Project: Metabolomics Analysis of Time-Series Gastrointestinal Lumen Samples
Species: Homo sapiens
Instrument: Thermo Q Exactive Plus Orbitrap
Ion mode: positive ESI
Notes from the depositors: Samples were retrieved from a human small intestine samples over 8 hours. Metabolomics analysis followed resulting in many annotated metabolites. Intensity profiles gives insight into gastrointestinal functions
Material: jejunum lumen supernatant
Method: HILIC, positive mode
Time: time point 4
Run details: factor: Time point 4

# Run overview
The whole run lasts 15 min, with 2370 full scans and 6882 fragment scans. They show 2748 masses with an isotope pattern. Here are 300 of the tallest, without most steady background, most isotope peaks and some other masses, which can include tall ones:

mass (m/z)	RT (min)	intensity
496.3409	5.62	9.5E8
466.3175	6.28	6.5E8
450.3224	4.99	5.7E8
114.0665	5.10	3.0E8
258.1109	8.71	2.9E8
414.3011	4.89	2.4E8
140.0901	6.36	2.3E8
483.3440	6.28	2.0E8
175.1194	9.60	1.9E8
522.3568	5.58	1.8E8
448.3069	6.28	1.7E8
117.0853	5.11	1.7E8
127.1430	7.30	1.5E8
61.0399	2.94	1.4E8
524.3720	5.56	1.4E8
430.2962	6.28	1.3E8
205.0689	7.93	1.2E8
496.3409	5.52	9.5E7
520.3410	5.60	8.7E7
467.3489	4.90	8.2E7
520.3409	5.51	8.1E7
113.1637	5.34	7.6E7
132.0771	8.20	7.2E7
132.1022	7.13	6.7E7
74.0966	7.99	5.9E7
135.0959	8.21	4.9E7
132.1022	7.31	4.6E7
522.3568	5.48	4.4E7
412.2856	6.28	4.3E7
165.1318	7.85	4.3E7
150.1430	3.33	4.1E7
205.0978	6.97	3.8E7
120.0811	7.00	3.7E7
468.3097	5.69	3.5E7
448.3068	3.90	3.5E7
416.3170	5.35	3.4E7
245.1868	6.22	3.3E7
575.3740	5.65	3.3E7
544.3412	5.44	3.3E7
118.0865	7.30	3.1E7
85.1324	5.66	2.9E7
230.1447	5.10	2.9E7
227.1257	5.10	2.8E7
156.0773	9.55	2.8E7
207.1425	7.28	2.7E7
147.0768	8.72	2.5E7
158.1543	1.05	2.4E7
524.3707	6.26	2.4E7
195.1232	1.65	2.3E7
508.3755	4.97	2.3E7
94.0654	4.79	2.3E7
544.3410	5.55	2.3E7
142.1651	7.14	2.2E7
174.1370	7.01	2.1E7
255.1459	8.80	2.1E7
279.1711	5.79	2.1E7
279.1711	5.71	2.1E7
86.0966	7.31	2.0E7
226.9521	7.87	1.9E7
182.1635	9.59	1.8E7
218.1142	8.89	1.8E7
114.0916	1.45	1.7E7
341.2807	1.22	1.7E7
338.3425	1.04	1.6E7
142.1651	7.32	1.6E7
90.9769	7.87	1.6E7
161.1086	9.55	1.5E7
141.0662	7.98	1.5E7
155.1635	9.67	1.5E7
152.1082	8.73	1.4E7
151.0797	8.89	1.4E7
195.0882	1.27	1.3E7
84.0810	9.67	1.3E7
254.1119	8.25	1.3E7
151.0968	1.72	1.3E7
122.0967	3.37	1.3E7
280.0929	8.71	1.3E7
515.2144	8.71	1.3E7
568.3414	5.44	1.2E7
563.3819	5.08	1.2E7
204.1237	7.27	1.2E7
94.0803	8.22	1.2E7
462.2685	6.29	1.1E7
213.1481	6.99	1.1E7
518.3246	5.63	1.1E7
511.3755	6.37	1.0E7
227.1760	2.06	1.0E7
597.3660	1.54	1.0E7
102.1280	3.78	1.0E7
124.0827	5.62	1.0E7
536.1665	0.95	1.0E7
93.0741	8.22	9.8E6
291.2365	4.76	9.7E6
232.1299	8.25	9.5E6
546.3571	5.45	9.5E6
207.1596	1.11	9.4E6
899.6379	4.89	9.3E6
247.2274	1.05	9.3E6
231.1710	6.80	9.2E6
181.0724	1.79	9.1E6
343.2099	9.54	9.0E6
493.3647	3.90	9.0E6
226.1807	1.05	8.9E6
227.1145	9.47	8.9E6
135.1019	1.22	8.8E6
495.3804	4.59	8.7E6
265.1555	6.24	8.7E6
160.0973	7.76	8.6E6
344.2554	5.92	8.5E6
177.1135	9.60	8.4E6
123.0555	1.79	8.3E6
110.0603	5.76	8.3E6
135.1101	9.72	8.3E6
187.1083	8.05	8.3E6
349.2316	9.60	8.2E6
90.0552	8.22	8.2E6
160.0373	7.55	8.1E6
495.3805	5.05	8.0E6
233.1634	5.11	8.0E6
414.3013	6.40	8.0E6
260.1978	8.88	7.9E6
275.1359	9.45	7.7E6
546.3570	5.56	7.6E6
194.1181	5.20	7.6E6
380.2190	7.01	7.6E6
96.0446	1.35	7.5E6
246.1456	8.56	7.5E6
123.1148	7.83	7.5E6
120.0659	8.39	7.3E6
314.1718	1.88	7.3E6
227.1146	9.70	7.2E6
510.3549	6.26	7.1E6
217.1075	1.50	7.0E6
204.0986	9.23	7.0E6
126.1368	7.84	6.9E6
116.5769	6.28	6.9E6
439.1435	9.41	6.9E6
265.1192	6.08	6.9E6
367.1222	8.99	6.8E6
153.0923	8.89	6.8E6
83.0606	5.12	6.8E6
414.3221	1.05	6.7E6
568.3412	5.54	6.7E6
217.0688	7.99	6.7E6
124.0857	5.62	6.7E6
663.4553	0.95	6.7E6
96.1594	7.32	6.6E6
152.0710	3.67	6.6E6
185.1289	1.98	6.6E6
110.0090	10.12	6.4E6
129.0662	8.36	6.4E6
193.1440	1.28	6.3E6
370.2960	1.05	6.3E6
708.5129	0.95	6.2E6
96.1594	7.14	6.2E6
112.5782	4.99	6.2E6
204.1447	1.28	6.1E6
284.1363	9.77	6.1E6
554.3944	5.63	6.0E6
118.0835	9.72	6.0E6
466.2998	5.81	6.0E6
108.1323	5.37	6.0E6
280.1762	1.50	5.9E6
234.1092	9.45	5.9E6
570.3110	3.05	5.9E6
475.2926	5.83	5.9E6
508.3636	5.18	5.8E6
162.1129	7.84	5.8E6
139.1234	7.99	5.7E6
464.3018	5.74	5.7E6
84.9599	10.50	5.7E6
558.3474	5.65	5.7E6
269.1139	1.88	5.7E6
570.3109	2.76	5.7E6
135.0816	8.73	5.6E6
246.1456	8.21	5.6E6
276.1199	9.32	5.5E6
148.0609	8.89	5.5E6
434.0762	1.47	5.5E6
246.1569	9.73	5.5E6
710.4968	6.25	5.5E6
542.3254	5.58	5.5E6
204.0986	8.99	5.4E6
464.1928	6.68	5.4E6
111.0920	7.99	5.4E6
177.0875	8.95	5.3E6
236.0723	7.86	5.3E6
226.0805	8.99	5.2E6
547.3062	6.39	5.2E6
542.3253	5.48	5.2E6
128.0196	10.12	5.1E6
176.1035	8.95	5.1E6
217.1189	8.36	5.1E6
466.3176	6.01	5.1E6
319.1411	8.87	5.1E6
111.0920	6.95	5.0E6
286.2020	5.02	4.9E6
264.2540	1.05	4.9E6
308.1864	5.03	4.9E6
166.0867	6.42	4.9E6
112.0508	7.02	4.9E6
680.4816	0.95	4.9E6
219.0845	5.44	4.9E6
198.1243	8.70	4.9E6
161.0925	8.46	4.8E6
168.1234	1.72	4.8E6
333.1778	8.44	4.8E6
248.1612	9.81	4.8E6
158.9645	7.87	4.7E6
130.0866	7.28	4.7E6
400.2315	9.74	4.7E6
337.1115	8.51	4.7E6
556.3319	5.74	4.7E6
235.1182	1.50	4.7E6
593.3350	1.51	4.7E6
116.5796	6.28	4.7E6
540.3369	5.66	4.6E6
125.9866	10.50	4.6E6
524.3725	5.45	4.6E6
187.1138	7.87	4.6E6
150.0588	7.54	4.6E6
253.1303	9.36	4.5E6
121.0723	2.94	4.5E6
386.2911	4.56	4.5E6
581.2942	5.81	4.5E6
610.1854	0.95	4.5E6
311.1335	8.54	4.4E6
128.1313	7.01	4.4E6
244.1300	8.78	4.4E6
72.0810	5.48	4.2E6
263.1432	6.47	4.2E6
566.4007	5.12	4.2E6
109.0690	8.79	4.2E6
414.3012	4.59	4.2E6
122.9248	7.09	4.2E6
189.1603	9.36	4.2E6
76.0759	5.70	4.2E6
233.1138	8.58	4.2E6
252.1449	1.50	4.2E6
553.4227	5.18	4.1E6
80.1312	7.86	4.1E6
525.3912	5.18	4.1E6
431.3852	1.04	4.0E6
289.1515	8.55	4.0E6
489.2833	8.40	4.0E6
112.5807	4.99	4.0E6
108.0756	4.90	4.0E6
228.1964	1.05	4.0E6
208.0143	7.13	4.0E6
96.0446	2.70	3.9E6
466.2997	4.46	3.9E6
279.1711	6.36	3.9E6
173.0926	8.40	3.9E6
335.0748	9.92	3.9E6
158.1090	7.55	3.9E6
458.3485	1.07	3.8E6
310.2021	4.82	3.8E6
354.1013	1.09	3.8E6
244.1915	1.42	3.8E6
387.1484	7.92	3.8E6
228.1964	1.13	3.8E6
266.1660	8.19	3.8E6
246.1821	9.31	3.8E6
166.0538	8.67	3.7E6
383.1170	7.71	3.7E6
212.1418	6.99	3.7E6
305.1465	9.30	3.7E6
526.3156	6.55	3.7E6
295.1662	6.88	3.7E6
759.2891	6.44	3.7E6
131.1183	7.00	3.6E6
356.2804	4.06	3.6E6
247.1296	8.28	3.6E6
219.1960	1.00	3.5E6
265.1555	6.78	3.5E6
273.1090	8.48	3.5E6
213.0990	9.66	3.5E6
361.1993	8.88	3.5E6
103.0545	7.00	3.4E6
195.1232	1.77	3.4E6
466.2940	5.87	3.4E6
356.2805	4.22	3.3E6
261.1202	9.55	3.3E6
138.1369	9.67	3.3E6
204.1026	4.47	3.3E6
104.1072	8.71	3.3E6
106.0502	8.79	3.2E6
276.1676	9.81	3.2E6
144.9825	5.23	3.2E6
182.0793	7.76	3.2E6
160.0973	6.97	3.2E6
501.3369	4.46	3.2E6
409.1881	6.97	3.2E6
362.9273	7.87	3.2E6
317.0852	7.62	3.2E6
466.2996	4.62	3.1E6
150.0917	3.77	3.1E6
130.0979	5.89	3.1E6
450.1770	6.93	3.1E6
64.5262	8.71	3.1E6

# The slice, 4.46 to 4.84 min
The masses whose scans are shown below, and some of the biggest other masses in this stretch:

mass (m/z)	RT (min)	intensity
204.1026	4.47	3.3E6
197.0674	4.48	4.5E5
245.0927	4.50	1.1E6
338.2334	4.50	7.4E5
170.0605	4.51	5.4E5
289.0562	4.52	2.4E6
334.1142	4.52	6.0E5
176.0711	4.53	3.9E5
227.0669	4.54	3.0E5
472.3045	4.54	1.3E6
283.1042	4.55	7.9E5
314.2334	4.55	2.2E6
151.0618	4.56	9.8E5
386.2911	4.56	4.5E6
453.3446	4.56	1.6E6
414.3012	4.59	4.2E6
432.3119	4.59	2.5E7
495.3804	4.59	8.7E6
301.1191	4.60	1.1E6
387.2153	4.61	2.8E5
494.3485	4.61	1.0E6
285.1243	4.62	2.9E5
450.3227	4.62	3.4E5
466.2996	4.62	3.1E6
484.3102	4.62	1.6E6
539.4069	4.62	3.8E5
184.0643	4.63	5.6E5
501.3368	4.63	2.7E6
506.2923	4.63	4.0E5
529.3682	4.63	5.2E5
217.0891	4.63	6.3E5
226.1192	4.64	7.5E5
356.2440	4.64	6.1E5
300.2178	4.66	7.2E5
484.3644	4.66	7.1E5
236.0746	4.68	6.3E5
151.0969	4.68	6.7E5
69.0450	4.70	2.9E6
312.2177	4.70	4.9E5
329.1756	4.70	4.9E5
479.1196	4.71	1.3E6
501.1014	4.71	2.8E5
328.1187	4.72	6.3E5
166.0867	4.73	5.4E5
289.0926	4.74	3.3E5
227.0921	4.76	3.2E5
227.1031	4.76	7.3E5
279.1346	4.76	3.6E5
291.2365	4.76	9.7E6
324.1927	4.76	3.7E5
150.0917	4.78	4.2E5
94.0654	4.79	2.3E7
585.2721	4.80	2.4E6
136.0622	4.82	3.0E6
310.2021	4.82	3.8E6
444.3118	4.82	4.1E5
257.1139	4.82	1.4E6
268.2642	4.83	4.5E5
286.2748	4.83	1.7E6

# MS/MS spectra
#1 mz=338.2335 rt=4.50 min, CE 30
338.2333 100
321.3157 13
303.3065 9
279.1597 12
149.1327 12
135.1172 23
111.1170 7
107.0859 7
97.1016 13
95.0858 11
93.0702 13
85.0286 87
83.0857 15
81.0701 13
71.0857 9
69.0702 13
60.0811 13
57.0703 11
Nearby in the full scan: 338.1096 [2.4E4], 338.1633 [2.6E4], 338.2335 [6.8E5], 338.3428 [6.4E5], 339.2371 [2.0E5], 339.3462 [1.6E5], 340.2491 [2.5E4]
Ion formula C19H32NO4+; adduct and structure open. The spectrum may be mixed.
Fragment ions:
  57.0703 C4H9+
  60.0811 C3H10N+
  69.0702 C5H9+
  71.0857 C5H11+
  81.0701 C6H9+
  83.0857 C6H11+
  85.0286 C4H5O2+
  93.0702 C7H9+
  95.0858 C7H11+
  97.1016 C7H13+
  107.0859 C8H11+
  111.1170 C8H15+
  135.1172 C10H15+
  149.1327 C11H17+
  279.1597 C16H23O4+ (loss of C3H9N)
  338.2333 precursor

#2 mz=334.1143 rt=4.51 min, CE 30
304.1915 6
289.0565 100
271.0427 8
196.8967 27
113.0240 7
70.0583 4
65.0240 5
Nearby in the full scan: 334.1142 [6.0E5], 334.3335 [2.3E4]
Losses from the precursor: C2H7N to 289.0565. Candidate ion formulas, none certain: C13H20NO9+ 0.61. If C13H20NO9+: assigned product ions: 289.0565 C11H13O9+, 113.0240 C5H5O3+, 65.0240 CH5O3+.

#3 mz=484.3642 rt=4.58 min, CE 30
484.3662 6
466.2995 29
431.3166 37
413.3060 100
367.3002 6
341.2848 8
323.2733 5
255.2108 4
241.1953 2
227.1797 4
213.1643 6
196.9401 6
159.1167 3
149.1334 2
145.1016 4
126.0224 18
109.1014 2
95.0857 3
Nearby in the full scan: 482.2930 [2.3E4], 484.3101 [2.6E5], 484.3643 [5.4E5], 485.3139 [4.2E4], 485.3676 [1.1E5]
Level 3: related to the [M+NH4]+ ion of trihydroxycholestanoic acid, CC(CCCC(C)C1CCC2C3C(O)CC4CC(O)CCC4(C)C3CC(O)C12C)C(=O)O, with +O (+15.9949 Da). Likely C27H46O6, observed as [M+NH4]+. The scaffold is a hypothesis.
Fragment ions:
  95.0857 C7H11+
  109.1014 C8H13+
  145.1016 C11H13+
  159.1167 C12H15+
  213.1643 C16H21+
  227.1797 C17H23+
  241.1953 C18H25+
  255.2108 C19H27+
  413.3060 C27H41O3+
  431.3166 C27H43O4+ (loss of 2 H2O + NH3)
  484.3662 precursor

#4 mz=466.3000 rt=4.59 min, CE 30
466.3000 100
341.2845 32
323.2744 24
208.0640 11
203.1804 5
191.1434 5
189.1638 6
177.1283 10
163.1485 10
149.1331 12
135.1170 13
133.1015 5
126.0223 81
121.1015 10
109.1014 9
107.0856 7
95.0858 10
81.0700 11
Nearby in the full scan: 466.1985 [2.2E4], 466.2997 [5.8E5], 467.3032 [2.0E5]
Ion formula C26H44NO4S+; adduct and structure open.
Fragment ions:
  81.0700 C6H9+
  95.0858 C7H11+
  107.0856 C8H11+
  109.1014 C8H13+
  121.1015 C9H13+
  126.0223 C2H8NO3S+
  133.1015 C10H13+
  135.1170 C10H15+
  149.1331 C11H17+
  163.1485 C12H19+
  177.1283 C12H17O+
  189.1638 C14H21+
  191.1434 C13H19O+
  203.1804 C15H23+
  208.0640 C7H14NO4S+
  323.2744 C24H35+
  341.2845 C24H37O+
  466.3000 precursor

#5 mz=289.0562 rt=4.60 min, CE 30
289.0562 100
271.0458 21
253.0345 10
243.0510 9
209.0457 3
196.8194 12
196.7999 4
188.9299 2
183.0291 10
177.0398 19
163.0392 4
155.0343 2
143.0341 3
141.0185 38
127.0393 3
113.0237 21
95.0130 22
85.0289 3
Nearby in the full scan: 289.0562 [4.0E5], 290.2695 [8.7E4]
Ion formula C11H13O9+; adduct and structure open.
Fragment ions:
  85.0289 C4H5O2+
  95.0130 C5H3O2+
  113.0237 C5H5O3+
  127.0393 C6H7O3+
  141.0185 C6H5O4+
  143.0341 C6H7O4+
  155.0343 C7H7O4+
  163.0392 C9H7O3+
  177.0398 C6H9O6+
  183.0291 C8H7O5+
  209.0457 C10H9O5+ (loss of CH4O4)
  243.0510 C10H11O7+ (loss of CH2O2)
  253.0345 C11H9O7+ (loss of 2 H2O)
  271.0458 C11H11O8+ (loss of H2O)
  289.0562 precursor

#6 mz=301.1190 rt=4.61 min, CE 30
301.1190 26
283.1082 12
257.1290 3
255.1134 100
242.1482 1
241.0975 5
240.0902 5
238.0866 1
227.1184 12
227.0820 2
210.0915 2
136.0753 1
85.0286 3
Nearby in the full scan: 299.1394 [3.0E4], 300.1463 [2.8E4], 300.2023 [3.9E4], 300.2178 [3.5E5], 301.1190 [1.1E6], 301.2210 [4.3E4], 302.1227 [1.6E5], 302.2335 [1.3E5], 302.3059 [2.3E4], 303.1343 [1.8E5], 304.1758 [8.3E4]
Ion C16H17N2O4+, likely [M+H]+ of C16H16N2O4; structure open.
Fragment ions:
  227.1184 C14H15N2O+ (loss of C2H2O3)
  241.0975 C14H13N2O2+ (loss of C2H4O2)
  255.1134 C15H15N2O2+ (loss of CH2O2)
  283.1082 C16H15N2O3+ (loss of H2O)
  301.1190 precursor
Structure candidates for C16H16N2O4 [M+H]+, most likely first:
  C=CC1=C(C)C(=CC2=C(C)C(=CCC(=O)O)C(=O)N2)NC1=O (in silico): 0.05
  C=CC1=C(C)C(=O)NC1=CC1=C(C)C(=CCC(=O)O)C(=O)N1 (in silico): 0.05
  other: 0.90

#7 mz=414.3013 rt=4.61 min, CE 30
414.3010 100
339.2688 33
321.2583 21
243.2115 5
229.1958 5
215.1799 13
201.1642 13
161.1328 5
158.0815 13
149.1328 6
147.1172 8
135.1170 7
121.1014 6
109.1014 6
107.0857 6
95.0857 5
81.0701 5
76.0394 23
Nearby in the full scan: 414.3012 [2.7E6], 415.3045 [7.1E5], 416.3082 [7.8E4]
Ion formula C26H40NO3+; adduct and structure open.
Fragment ions:
  76.0394 C2H6NO2+
  81.0701 C6H9+
  95.0857 C7H11+
  107.0857 C8H11+
  109.1014 C8H13+
  121.1014 C9H13+
  135.1170 C10H15+
  147.1172 C11H15+
  149.1328 C11H17+
  158.0815 C7H12NO3+
  161.1328 C12H17+
  201.1642 C15H21+
  215.1799 C16H23+
  229.1958 C17H25+
  243.2115 C18H27+
  321.2583 C24H33+ (loss of C2H7NO3)
  339.2688 C24H35O+ (loss of C2H5NO2)
  414.3010 precursor

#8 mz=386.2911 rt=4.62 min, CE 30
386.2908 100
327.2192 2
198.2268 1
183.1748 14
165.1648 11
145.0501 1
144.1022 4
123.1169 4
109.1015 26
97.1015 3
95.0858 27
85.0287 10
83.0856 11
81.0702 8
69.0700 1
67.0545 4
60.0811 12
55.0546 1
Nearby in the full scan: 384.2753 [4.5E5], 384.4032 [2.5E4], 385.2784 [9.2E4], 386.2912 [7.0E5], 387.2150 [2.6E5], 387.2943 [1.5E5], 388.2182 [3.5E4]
Ion formula C21H40NO5+; adduct and structure open.
Fragment ions:
  60.0811 C3H10N+
  67.0545 C5H7+
  69.0700 C5H9+
  81.0702 C6H9+
  83.0856 C6H11+
  85.0287 C4H5O2+
  95.0858 C7H11+
  97.1015 C7H13+
  109.1015 C8H13+
  123.1169 C9H15+
  144.1022 C7H14NO2+
  145.0501 C6H9O4+
  165.1648 C12H21+
  183.1748 C12H23O+
  386.2908 precursor

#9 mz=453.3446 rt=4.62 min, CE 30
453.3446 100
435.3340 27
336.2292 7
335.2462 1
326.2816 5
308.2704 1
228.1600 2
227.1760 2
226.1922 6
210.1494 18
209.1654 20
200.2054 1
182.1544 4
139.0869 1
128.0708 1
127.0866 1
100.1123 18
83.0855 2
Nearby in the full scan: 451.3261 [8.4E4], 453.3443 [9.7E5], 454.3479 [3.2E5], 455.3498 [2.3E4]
Ion formula C24H45N4O4+; adduct and structure open. Class: Lactams.
Fragment ions:
  83.0855 C6H11+
  100.1123 C6H14N+
  128.0708 C6H10NO2+
  139.0869 C7H11N2O+
  182.1544 C11H20NO+
  209.1654 C12H21N2O+
  210.1494 C12H20NO2+
  226.1922 C12H24N3O+
  227.1760 C12H23N2O2+
  228.1600 C12H22NO3+
  326.2816 C18H36N3O2+
  336.2292 C18H30N3O3+
  435.3340 C24H43N4O3+ (loss of H2O)
  453.3446 precursor

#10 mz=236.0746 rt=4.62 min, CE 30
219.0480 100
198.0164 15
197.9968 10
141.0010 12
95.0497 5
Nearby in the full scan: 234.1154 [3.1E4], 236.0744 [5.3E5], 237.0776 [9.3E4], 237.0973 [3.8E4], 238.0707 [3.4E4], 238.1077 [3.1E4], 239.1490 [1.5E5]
Ion formula C12H14NO2S+; adduct and structure open.
Fragment ions:
  95.0497 C6H7O+
  141.0010 C6H5O2S+ (loss of C6H9N)
  219.0480 C12H11O2S+ (loss of NH3)

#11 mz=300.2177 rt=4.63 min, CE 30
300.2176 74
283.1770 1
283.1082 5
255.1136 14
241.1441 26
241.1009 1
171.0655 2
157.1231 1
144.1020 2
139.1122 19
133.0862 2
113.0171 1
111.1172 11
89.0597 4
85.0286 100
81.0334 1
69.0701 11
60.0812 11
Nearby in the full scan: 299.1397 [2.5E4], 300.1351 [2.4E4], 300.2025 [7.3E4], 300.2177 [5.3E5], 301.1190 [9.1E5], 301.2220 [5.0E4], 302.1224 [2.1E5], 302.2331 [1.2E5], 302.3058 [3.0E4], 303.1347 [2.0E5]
acylcarnitine; CAR 9:1; C16H29NO4; [M+H]+.
Fragment ions:
  60.0812 C3H10N+
  69.0701 C5H9+
  85.0286 C4H5O2+
  111.1172 C8H15+
  139.1122 C9H15O+
  241.1441 C13H21O4+ (loss of C3H9N)
  300.2176 precursor

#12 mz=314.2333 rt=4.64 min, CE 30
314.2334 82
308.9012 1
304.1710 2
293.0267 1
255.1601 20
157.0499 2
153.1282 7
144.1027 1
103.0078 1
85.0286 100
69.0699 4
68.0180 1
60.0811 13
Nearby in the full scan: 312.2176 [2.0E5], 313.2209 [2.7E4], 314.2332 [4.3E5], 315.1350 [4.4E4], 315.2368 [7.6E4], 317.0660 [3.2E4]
Fragments are those of a acylcarnitine. Mass fits CAR 10:1, C17H31NO4, as [M+H]+.
Fragment ions:
  60.0811 C3H10N+
  85.0286 C4H5O2+
  153.1282 C10H17O+
  255.1601 C14H23O4+ (loss of C3H9N)
  314.2334 precursor

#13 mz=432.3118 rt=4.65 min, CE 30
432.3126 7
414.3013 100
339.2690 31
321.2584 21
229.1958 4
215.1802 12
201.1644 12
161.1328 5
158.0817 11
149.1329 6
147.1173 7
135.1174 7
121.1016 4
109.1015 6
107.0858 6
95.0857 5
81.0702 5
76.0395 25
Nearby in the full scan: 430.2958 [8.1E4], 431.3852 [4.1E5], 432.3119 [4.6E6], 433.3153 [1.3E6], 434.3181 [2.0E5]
Ion formula C26H42NO4+; adduct and structure open. Class: Steroids and steroid derivatives.
Fragment ions:
  76.0395 C2H6NO2+
  81.0702 C6H9+
  95.0857 C7H11+
  107.0858 C8H11+
  109.1015 C8H13+
  121.1016 C9H13+
  135.1174 C10H15+
  147.1173 C11H15+
  149.1329 C11H17+
  158.0817 C7H12NO3+
  161.1328 C12H17+
  201.1644 C15H21+
  215.1802 C16H23+
  229.1958 C17H25+
  321.2584 C24H33+
  339.2690 C24H35O+ (loss of C2H7NO3)
  414.3013 C26H40NO3+ (loss of H2O)
  432.3126 precursor

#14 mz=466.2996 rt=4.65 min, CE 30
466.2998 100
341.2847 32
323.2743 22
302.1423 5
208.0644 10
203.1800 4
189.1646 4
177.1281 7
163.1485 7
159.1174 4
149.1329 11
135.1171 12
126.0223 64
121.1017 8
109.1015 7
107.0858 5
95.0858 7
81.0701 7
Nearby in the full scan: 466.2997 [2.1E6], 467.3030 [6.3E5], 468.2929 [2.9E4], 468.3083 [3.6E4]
Ion formula C26H44NO4S+; adduct and structure open. Class: Steroids and steroid derivatives.
Fragment ions:
  81.0701 C6H9+
  95.0858 C7H11+
  107.0858 C8H11+
  109.1015 C8H13+
  121.1017 C9H13+
  126.0223 C2H8NO3S+
  135.1171 C10H15+
  149.1329 C11H17+
  159.1174 C12H15+
  163.1485 C12H19+
  177.1281 C12H17O+
  189.1646 C14H21+
  203.1800 C15H23+
  208.0644 C7H14NO4S+
  302.1423 C14H24NO4S+
  323.2743 C24H35+
  341.2847 C24H37O+
  466.2998 precursor

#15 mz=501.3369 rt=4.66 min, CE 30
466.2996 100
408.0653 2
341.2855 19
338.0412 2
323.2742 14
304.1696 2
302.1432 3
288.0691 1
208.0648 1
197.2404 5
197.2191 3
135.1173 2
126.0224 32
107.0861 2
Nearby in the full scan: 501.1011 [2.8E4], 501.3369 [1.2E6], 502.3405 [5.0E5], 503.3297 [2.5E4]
Tentatively Taurolithocholic acid, CC(CCC(=O)NCCS(=O)(=O)O)C1CCC2C3CCC4CC(O)CCC4(C)C3CCC12C (C26H45NO5S, [M+NH4]+).
Fragment ions:
  126.0224 C2H8NO3S+
  323.2742 C24H35+
  341.2855 C24H37O+
  466.2996 C26H44NO4S+ (loss of H2O + NH3)
Structure candidates for C26H45NO5S [M+NH4]+, most likely first:
  Taurolithocholic acid, CC(CCC(=O)NCCS(=O)(=O)O)C1CCC2C3CCC4CC(O)CCC4(C)C3CCC12C: 0.60
  other: 0.40

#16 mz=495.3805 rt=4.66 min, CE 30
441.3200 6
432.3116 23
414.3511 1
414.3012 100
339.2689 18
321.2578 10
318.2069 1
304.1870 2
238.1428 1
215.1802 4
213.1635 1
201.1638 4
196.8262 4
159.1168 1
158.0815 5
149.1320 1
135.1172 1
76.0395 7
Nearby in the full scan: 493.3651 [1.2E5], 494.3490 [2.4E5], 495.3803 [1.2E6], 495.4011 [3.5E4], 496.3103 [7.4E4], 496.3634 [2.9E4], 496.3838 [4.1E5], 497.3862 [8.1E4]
Ion C28H51N2O5+, likely [M+NH4]+ of C28H47NO5; structure open. Class: Steroids and steroid derivatives.
Fragment ions:
  76.0395 C2H6NO2+
  158.0815 C7H12NO3+
  201.1638 C15H21+
  215.1802 C16H23+
  414.3012 C26H40NO3+
  432.3116 C26H42NO4+
Structure candidates for C28H47NO5 [M+NH4]+, most likely first:
  CCOC(=O)CNC(=O)CCC(C)C1CCC2C3CCC4CC(O)CCC4(C)C3CC(O)C12C: 0.06
  CCOC(=O)CNC(=O)CCC(C)C1CCC2C3C(O)CC4CC(O)CCC4(C)C3CCC12C: 0.06
  CCOC1CCC2(C)C(C1)CC(O)C1C2CCC2(C)C(C(C)CCC(=O)NCC(=O)O)CCC12 (in silico): 0.03
  other: 0.85

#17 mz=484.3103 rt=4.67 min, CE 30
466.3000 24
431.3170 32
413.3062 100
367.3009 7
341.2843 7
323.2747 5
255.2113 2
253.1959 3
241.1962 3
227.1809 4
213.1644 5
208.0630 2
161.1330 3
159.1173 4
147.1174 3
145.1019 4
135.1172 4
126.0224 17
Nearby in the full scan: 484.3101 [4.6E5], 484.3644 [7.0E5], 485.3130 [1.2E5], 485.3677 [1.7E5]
Appears at about the same time as scan 15, and the two masses fit one molecule, C26H45NO5S, as [M+NH4]+ there and [M+H]+ here. So this ion is probably C26H46NO5S+.

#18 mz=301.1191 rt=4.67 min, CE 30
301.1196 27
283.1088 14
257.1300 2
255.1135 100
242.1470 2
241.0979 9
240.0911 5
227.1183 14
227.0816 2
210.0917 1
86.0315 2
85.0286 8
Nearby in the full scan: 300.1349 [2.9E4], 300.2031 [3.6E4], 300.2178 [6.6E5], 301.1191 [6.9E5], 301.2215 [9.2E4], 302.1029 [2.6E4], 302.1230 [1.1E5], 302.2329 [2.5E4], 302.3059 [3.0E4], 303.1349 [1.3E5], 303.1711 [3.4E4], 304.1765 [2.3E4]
Ion C16H17N2O4+, likely [M+H]+ of C16H16N2O4; structure open.
Fragment ions:
  85.0286 C4H5O2+
  227.1183 C14H15N2O+ (loss of C2H2O3)
  241.0979 C14H13N2O2+ (loss of C2H4O2)
  255.1135 C15H15N2O2+ (loss of CH2O2)
  283.1088 C16H15N2O3+ (loss of H2O)
  301.1196 precursor
Structure candidates for C16H16N2O4 [M+H]+, most likely first:
  C=CC1=C(C)C(=CC2=C(C)C(=CCC(=O)O)C(=O)N2)NC1=O (in silico): 0.05
  C=CC1=C(C)C(=O)NC1=CC1=C(C)C(=CCC(=O)O)C(=O)N1 (in silico): 0.05
  other: 0.90

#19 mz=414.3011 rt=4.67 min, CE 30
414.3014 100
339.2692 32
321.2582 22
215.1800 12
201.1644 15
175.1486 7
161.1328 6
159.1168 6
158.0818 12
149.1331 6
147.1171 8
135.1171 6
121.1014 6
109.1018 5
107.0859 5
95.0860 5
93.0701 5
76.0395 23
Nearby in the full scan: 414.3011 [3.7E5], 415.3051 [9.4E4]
Elutes with scan 16, whose fragments include this mass, so it may be a piece formed before the scan. Without that clue: Ion formula C26H40NO3+; adduct and structure open.
Fragment ions:
  76.0395 C2H6NO2+
  93.0701 C7H9+
  95.0860 C7H11+
  107.0859 C8H11+
  109.1018 C8H13+
  121.1014 C9H13+
  135.1171 C10H15+
  147.1171 C11H15+
  149.1331 C11H17+
  158.0818 C7H12NO3+
  159.1168 C12H15+
  161.1328 C12H17+
  175.1486 C13H19+
  201.1644 C15H21+
  215.1800 C16H23+
  321.2582 C24H33+ (loss of C2H7NO3)
  339.2692 C24H35O+ (loss of C2H5NO2)
  414.3014 precursor

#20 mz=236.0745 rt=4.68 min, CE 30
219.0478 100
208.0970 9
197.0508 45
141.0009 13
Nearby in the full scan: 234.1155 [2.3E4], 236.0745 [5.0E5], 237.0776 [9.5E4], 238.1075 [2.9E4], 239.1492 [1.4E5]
Ion formula probably C12H14NO2S+.
Fragment ions:
  141.0009 C6H5O2S+ (loss of C6H9N)
  197.0508 C9H11NO2S+•
  219.0478 C12H11O2S+ (loss of NH3)

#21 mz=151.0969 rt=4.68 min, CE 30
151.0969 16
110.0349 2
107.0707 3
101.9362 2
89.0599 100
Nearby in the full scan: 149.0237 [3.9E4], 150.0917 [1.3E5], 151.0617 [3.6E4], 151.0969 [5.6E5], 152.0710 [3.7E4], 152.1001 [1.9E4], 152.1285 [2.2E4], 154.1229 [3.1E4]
Likely Triethylene glycol, OCCOCCOCCO (C6H14O4, [M+H]+). Class: Organooxygen compounds.
Fragment ions:
  89.0599 C4H9O2+ (piece *CCOCCO)
  151.0969 precursor
Structure candidates for C6H14O4 [M+H]+, most likely first:
  Triethylene glycol, OCCOCCOCCO: 0.81
  other: 0.19

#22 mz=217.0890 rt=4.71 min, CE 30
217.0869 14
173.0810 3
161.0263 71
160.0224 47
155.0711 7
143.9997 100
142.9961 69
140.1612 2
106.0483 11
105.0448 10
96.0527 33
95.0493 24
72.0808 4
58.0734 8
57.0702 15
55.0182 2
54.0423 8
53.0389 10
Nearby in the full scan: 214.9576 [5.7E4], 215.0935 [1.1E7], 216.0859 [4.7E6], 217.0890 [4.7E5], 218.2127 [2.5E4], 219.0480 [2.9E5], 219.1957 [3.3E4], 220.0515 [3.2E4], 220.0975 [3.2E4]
Likely magnesium adduct ion: MgC4H16N3O4Na+.

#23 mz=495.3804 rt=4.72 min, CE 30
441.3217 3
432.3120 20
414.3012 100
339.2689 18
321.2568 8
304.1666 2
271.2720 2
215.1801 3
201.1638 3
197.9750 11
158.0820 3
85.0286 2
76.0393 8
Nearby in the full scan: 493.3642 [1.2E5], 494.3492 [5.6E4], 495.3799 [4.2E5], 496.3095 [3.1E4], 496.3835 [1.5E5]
Ion C28H51N2O5+, likely [M+NH4]+ of C28H47NO5; structure open. Class: Steroids and steroid derivatives.
Fragment ions:
  76.0393 C2H6NO2+
  414.3012 C26H40NO3+
  432.3120 C26H42NO4+
Structure candidates for C28H47NO5 [M+NH4]+, most likely first:
  CCOC(=O)CNC(=O)CCC(C)C1CCC2C3CCC4CC(O)CCC4(C)C3CC(O)C12C: 0.06
  CCOC(=O)CNC(=O)CCC(C)C1CCC2C3C(O)CC4CC(O)CCC4(C)C3CCC12C: 0.06
  CCOC1CCC2(C)C(C1)CC(O)C1C2CCC2(C)C(C(C)CCC(=O)NCC(=O)O)CCC12 (in silico): 0.03
  other: 0.85

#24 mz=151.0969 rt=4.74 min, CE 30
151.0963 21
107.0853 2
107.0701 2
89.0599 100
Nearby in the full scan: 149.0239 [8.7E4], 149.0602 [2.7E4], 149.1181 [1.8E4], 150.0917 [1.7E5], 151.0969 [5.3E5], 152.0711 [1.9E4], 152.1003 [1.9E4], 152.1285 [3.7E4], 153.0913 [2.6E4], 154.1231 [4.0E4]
Ion C6H15O4+, likely [M+H]+ of C6H14O4; structure open.
Fragment ions:
  89.0599 C4H9O2+ (loss of C2H6O2)
  151.0963 precursor
Structure candidates for C6H14O4 [M+H]+, most likely first:
  Triethylene glycol, OCCOCCOCCO: 0.41
  other: 0.59

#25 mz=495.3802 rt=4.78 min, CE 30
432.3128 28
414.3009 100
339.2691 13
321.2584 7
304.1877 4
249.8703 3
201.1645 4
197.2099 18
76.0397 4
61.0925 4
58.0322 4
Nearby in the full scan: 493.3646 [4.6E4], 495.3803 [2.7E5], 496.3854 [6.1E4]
Ion C28H51N2O5+, likely [M+NH4]+ of C28H47NO5; structure open. Class: Steroids and steroid derivatives.
Fragment ions:
  76.0397 C2H6NO2+
  201.1645 C15H21+
  414.3009 C26H40NO3+
  432.3128 C26H42NO4+
Structure candidates for C28H47NO5 [M+NH4]+, most likely first:
  CCOC(=O)CNC(=O)CCC(C)C1CCC2C3CCC4CC(O)CCC4(C)C3CC(O)C12C: 0.06
  CCOC(=O)CNC(=O)CCC(C)C1CCC2C3C(O)CC4CC(O)CCC4(C)C3CCC12C: 0.06
  CCOC1CCC2(C)C(C1)CC(O)C1C2CCC2(C)C(C(C)CCC(=O)NCC(=O)O)CCC12 (in silico): 0.03
  other: 0.85

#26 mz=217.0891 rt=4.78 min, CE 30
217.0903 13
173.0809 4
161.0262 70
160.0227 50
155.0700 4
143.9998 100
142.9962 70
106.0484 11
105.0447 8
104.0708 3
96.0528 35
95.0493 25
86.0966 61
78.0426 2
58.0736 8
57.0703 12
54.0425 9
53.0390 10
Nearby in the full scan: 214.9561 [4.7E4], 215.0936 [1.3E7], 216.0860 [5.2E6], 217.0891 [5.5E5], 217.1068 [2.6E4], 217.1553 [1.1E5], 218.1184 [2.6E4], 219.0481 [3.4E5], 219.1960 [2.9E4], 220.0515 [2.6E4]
Likely magnesium adduct ion: MgC4H16N3O4Na+.

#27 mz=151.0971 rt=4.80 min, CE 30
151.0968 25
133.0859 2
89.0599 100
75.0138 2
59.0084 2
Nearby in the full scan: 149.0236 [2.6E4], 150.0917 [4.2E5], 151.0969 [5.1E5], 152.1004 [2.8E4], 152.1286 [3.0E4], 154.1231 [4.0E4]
Ion C6H15O4+, likely [M+H]+ of C6H14O4; structure open.
Fragment ions:
  89.0599 C4H9O2+ (loss of C2H6O2)
  151.0968 precursor
Structure candidates for C6H14O4 [M+H]+, most likely first:
  Triethylene glycol, OCCOCCOCCO: 0.11
  other: 0.89

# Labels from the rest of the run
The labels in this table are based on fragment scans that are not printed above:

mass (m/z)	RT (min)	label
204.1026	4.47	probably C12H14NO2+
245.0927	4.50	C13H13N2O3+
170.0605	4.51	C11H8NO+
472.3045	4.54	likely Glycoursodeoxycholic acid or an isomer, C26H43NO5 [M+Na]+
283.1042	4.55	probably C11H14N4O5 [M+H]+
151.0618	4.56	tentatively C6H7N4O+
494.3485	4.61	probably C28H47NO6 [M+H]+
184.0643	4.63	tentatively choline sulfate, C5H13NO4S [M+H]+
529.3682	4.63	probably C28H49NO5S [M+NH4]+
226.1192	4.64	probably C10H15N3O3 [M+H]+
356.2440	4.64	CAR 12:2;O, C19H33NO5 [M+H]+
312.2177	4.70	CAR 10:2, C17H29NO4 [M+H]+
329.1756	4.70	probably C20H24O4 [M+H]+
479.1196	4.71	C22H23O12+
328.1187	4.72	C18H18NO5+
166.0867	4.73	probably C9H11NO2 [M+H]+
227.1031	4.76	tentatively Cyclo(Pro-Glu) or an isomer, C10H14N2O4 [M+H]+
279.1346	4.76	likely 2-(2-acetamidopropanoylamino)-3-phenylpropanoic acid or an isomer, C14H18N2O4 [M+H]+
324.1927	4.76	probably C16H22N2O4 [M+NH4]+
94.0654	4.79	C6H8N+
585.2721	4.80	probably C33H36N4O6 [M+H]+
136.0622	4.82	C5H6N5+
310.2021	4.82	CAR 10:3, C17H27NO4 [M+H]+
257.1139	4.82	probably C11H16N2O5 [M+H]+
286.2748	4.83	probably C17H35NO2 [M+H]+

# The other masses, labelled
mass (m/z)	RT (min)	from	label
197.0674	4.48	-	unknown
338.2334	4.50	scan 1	C19H32NO4+ (the spectrum may be mixed)
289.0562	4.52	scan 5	C11H13O9+
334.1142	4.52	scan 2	unknown
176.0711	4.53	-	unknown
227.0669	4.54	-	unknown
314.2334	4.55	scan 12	CAR 10:1, C17H31NO4 [M+H]+
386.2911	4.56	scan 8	C21H40NO5+
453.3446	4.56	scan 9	C24H45N4O4+
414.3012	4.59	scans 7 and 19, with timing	C26H40NO3+, probably an in-source fragment of the molecule that gives 495.3804 (C28H47NO5)
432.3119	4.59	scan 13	C26H42NO4+
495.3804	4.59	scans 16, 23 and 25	probably C28H47NO5 [M+NH4]+
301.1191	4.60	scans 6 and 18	probably C16H16N2O4 [M+H]+
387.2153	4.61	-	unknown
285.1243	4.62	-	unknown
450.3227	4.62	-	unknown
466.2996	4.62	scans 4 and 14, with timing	probably [M+H-H2O]+ of the molecule that gives 501.3368 (tentatively Taurolithocholic acid)
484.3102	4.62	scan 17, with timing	probably [M+H]+ of the molecule that gives 501.3368 (tentatively Taurolithocholic acid)
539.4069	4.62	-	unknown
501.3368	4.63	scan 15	tentatively Taurolithocholic acid, C26H45NO5S [M+NH4]+
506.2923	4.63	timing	probably [M+Na]+ of the molecule that gives 501.3368 (tentatively Taurolithocholic acid)
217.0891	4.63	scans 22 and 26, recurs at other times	probably a magnesium adduct ion (perhaps background, or a peak's tail)
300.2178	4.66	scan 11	CAR 9:1, C16H29NO4 [M+H]+
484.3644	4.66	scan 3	probably C27H46O6 [M+NH4]+
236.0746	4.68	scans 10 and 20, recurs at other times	C12H14NO2S+ (perhaps background, or a peak's tail)
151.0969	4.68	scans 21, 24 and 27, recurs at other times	likely Triethylene glycol, C6H14O4 [M+H]+, usually a lab contaminant (perhaps background, or a peak's tail)
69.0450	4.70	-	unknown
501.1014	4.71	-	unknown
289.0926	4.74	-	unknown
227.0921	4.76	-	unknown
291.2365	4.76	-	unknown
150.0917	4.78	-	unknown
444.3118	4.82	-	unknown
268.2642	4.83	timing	probably [M+H-H2O]+ of the molecule that gives 286.2748 (C17H35NO2)

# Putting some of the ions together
- At 4.59 min, 2 masses probably come from one molecule, C28H47NO5: 495.3804 [M+NH4]+ and 414.3012 fragment.
- At 4.63 min, 4 masses probably come from one molecule, tentatively Taurolithocholic acid (C26H45NO5S): 501.3368 [M+NH4]+, 484.3102 [M+H]+, 506.2923 [M+Na]+ and 466.2996 [M+H-H2O]+.
- At 4.83 min, 2 masses probably come from one molecule, C17H35NO2: 286.2748 [M+H]+ and 268.2642 [M+H-H2O]+.